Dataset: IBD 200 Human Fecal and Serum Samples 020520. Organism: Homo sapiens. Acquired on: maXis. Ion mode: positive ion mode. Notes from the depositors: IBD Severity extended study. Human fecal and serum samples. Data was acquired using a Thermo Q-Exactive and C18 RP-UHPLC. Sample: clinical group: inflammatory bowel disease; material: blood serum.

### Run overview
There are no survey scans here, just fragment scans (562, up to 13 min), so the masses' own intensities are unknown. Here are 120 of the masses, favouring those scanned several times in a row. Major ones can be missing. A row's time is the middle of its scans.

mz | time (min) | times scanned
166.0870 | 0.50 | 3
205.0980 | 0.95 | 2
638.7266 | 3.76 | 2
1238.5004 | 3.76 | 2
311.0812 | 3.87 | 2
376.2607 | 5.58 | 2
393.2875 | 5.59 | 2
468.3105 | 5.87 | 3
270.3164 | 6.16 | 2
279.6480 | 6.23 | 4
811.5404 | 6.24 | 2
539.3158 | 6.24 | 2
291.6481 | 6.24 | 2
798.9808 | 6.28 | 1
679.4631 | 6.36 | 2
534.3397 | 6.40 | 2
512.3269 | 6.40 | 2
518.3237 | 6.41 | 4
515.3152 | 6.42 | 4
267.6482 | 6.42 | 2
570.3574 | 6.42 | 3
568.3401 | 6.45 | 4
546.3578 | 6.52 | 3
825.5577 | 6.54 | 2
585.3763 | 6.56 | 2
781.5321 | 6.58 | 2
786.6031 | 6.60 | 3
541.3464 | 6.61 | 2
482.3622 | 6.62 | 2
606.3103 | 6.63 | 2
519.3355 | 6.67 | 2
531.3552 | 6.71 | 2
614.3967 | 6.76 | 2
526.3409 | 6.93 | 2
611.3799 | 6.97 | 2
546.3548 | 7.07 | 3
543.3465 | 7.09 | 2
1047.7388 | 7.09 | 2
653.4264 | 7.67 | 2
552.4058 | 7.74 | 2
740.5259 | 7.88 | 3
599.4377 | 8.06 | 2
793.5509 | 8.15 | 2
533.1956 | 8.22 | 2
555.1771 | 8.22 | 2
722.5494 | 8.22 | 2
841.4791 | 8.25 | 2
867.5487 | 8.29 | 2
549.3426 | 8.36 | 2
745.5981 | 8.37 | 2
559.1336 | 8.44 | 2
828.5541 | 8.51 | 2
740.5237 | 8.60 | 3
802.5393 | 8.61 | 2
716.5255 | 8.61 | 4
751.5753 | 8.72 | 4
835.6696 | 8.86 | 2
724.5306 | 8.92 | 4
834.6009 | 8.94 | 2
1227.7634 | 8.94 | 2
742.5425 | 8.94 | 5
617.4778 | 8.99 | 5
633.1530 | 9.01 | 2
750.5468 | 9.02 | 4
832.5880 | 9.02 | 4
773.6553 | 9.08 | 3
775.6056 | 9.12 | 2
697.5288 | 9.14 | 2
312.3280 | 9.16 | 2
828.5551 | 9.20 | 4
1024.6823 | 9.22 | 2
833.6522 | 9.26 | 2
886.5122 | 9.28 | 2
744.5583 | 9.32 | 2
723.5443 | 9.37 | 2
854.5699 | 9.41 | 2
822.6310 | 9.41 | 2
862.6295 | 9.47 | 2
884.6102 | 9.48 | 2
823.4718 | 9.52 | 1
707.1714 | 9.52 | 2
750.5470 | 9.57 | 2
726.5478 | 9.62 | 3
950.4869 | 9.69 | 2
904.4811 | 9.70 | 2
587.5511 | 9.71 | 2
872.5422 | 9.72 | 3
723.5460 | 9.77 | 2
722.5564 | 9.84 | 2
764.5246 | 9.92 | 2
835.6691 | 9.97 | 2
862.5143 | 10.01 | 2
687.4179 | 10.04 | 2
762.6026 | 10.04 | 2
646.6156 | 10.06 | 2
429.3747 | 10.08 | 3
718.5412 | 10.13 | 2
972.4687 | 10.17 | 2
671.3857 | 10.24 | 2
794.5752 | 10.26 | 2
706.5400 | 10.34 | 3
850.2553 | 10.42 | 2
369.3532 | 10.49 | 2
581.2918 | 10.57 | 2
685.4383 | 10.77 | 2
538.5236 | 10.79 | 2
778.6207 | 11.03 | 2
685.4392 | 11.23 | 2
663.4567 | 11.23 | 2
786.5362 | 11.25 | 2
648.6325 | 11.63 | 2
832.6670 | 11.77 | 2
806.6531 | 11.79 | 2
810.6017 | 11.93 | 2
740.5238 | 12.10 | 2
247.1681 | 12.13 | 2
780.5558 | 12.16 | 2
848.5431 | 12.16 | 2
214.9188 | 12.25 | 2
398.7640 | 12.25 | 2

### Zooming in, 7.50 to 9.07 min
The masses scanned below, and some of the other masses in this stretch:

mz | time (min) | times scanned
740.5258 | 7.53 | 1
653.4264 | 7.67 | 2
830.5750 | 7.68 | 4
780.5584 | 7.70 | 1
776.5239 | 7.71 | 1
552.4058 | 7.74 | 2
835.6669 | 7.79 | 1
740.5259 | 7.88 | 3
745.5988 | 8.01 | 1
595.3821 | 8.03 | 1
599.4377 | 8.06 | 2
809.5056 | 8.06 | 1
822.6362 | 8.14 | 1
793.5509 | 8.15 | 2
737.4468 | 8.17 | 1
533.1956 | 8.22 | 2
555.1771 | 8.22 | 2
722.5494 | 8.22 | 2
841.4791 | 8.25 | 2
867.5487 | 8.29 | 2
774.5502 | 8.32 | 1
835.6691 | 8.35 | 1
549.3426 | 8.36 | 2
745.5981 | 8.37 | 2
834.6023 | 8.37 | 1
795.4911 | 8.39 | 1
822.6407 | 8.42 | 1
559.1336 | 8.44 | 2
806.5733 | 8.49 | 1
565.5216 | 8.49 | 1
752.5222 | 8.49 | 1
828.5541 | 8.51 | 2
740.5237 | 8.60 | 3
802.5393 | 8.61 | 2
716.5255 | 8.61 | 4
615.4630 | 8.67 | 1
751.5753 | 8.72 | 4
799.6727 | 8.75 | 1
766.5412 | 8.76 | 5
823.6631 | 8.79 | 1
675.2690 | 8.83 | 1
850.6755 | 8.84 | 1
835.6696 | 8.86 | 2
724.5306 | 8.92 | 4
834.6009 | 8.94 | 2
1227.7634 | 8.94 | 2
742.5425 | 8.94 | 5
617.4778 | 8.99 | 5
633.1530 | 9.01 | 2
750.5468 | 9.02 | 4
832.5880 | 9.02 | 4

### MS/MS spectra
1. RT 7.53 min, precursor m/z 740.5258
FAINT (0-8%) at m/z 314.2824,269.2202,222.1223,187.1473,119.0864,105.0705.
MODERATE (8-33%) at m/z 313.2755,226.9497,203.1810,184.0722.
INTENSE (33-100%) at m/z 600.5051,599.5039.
Fragments: 599.5039 C39H67O4+, 313.2755 C19H37O3+. Composition C41H75NO8P+; not identified further. Class: Glycerophospholipids.

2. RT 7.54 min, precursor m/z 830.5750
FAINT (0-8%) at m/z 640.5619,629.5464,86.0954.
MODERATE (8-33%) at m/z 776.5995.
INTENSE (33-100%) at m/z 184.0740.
Fragments are those of a phosphatidylcholine. Mass fits PC 40:8, C48H80NO8P, as [M+H]+.

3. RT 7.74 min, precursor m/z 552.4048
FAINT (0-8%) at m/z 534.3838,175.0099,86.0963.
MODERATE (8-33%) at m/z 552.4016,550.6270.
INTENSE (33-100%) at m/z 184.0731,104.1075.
Fragments are those of a lysophosphatidylcholine. Mass fits LPC 20:0, C28H58NO7P, as [M+H]+.

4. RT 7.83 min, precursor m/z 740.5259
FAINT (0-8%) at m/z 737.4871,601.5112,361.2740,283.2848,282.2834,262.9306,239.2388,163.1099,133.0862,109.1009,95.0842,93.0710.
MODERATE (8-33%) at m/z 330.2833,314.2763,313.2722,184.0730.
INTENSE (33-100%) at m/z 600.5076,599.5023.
Tentative composition C41H75NO8P+. Class: Glycerophospholipids. This scan alone may not settle the call.

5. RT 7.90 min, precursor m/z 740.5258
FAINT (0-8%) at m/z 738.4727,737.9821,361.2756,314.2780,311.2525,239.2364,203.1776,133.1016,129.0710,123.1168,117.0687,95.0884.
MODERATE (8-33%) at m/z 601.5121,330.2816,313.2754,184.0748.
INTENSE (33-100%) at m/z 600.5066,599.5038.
Peaks explained: 599.5038 C39H67O4+, 313.2754 C19H37O3+. Composition C41H75NO8P+; not identified further. Class: Glycerophospholipids.

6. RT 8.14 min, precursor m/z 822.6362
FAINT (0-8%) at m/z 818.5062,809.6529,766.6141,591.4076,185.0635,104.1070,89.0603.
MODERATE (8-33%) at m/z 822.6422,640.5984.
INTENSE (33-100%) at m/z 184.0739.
Fragments: 766.6141 C45H85NO6P+, 104.1070 C5H14NO+. Level 3: PC O-40:5 | C48H88NO7P | [M+H]+.

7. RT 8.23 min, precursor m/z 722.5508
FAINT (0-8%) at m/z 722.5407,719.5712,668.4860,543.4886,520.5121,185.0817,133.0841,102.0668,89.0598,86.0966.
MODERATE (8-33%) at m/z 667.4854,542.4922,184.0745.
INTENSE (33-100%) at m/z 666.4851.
Tentative composition C42H77NO6P+. Another ion of the same compound would help confirm this.

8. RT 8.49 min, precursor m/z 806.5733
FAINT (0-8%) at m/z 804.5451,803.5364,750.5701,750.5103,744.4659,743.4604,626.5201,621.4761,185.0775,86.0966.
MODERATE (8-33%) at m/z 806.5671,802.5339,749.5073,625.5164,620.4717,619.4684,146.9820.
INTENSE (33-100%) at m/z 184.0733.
Likely formula C46H80NO8P ([M+H]+, ion C46H81NO8P+). Class: Glycerophospholipids. This scan alone may not settle the call.

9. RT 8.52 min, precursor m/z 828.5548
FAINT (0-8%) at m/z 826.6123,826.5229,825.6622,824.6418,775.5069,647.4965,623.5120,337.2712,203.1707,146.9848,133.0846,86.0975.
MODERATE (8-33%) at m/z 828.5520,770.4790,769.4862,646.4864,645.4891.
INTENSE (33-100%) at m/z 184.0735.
Comes out with scan 8, and the two masses fit one molecule, C46H80NO8P, as [M+H]+ there and [M+Na]+ here. The ion is then C46H80NNaO8P+.

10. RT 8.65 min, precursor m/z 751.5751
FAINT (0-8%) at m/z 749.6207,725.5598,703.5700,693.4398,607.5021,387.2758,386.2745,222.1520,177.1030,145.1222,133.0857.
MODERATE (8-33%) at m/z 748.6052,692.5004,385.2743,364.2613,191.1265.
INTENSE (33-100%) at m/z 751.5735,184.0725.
Tentative composition C41H81N2NaO6P+. This scan alone may not settle the call.

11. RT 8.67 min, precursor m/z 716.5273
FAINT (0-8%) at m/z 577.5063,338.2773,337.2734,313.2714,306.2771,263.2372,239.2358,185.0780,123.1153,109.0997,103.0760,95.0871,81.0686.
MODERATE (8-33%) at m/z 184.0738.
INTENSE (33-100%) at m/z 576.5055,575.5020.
Composition C39H75NO8P+; not identified further.

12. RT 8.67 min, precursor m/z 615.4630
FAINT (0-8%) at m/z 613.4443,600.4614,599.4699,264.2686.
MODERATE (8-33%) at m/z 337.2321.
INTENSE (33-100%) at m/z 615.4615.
Tentative composition C36H64NaO6+. This scan alone may not settle the call.

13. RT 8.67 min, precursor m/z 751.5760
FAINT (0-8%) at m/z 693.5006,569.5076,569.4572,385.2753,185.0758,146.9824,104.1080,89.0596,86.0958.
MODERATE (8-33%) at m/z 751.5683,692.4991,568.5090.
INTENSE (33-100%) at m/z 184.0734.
Tentative composition C41H81N2NaO6P+. This scan alone may not settle the call.

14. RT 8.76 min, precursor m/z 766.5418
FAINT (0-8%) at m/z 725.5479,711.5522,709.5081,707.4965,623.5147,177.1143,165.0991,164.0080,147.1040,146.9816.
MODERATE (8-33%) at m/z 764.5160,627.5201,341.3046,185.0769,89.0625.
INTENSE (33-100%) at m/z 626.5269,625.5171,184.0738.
Peaks explained: 626.5269 C37H73NO4P+, 341.3046 C21H41O3+. Composition C43H77NO8P+; not identified further.

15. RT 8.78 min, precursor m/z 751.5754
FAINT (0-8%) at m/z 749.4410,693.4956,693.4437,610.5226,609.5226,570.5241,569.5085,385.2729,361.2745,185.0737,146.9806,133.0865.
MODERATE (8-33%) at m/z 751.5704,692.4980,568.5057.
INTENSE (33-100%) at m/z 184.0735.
Tentative composition C41H81N2NaO6P+. This scan alone may not settle the call.

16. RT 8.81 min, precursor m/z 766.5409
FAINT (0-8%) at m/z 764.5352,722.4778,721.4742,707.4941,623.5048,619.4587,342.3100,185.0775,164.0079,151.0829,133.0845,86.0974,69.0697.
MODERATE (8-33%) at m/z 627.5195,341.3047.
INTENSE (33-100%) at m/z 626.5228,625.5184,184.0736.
Composition C43H77NO8P+; not identified further.

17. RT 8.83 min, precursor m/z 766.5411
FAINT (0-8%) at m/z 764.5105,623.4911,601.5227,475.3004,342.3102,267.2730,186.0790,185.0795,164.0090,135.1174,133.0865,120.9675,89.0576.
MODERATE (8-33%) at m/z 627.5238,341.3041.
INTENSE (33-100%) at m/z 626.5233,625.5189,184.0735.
Composition C43H77NO8P+; not identified further.

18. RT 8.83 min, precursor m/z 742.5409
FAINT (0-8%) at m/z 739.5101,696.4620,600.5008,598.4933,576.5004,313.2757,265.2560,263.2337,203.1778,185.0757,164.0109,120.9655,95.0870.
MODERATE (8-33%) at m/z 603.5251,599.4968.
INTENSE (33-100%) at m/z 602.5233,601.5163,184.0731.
Composition C41H77NO8P+; not identified further. This scan alone may not settle the call.

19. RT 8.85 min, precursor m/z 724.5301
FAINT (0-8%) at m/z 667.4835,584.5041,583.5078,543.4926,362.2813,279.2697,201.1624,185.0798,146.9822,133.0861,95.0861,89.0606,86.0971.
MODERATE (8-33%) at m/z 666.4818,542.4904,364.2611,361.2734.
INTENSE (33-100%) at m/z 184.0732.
Composition C41H75NO7P+; not identified further.

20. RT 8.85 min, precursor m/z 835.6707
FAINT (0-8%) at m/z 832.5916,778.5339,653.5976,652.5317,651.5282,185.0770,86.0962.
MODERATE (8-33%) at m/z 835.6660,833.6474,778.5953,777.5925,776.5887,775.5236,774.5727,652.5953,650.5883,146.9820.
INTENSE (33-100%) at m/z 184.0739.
Fragments: 146.9820 C2H5NaO4P+, 86.0962 C5H12N+. Composition C47H93N2NaO6P+; not identified further. Class: Sphingolipids.

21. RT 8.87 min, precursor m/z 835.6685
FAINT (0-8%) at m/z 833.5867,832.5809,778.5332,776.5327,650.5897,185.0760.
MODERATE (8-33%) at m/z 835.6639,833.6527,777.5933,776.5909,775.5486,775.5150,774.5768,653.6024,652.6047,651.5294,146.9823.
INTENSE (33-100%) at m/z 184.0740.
Fragment formulas: 777.5933 C43H83N2NaO6P+, 146.9823 C2H5NaO4P+. Composition C47H93N2NaO6P+; not identified further.

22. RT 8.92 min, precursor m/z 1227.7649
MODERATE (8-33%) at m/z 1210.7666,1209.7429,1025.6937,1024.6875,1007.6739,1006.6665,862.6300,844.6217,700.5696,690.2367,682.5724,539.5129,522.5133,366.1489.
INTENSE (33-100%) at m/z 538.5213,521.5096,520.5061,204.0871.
Likely formula C60H110N2O23 ([M+H]+, ion C60H111N2O23+).

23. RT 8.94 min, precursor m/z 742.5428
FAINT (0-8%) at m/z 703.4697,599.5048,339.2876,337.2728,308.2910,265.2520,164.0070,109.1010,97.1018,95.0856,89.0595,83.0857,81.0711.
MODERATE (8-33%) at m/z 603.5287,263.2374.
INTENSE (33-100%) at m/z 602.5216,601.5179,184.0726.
Composition C41H77NO8P+; not identified further. Class: Glycerophospholipids.

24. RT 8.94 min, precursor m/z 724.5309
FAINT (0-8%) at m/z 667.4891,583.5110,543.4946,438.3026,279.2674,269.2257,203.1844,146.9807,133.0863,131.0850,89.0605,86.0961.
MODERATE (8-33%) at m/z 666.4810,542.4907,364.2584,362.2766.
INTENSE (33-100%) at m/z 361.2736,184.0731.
Composition C41H75NO7P+; not identified further.

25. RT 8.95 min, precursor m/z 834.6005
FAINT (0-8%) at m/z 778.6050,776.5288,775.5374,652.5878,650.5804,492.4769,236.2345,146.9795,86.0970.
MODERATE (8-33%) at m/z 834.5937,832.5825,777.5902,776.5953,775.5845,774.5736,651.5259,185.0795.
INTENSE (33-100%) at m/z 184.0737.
Likely the lipid PC 40:6 (C48H84NO8P, [M+H]+). This scan alone may not settle the call.

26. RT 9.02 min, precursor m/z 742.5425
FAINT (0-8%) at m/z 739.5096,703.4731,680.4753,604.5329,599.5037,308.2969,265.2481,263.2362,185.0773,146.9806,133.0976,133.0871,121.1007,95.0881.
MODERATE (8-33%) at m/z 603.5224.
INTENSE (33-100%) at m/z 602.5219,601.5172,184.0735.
Composition C41H77NO8P+; not identified further.

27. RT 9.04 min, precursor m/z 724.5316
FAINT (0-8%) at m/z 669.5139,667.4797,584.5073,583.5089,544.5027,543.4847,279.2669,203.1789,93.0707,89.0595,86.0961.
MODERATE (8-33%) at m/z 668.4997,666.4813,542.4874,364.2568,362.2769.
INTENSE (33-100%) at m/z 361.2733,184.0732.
Peaks explained: 583.5089 C39H67O3+, 361.2733 C23H37O3+, 86.0961 C5H12N+. Composition C41H75NO7P+; not identified further.

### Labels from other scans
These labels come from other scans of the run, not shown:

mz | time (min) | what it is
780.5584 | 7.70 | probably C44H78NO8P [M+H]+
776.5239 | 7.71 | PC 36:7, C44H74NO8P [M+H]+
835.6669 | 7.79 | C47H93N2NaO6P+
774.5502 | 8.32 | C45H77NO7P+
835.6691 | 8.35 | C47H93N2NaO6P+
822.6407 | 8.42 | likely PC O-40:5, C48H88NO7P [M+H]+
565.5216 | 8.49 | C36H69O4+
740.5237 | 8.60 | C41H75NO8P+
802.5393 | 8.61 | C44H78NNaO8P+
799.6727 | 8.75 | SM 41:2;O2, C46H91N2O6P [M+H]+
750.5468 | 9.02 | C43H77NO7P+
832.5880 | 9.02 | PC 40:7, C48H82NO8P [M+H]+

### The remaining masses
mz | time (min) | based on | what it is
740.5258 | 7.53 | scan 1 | C41H75NO8P+
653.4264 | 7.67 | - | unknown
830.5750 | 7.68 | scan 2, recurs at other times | PC 40:8, C48H80NO8P [M+H]+ (perhaps background, or a peak's tail)
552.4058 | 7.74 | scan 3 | LPC 20:0, C28H58NO7P [M+H]+
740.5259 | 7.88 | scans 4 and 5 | tentatively C41H75NO8P+
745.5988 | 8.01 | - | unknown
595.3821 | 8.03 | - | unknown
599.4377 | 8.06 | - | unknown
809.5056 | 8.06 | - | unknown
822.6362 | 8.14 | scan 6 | PC O-40:5, C48H88NO7P [M+H]+
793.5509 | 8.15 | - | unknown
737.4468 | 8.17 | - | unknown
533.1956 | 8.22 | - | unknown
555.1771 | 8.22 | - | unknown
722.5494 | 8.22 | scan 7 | tentatively C42H77NO6P+
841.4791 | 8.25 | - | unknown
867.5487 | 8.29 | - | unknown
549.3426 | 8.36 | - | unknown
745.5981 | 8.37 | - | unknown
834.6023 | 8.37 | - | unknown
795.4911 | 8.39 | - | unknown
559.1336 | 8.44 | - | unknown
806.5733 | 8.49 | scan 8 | probably C46H80NO8P [M+H]+
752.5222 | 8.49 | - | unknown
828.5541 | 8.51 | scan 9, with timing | probably [M+Na]+ of the molecule that gives 806.5733 (C46H80NO8P)
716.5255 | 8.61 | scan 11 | probably C39H75NO8P+
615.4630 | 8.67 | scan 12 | tentatively C36H64NaO6+
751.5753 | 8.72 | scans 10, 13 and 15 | tentatively C41H81N2NaO6P+
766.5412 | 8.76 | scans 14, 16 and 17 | C43H77NO8P+
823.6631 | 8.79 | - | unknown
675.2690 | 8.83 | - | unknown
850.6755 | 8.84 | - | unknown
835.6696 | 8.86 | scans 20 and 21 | C47H93N2NaO6P+
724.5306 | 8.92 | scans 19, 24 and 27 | C41H75NO7P+
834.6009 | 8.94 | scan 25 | likely PC 40:6, C48H84NO8P [M+H]+
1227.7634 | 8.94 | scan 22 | probably C60H110N2O23 [M+H]+
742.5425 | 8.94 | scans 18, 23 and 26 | probably C41H77NO8P+
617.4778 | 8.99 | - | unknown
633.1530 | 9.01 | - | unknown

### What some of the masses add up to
- At 8.49 min, 2 masses probably come from one molecule, C46H80NO8P: 806.5733 [M+H]+ and 828.5541 [M+Na]+.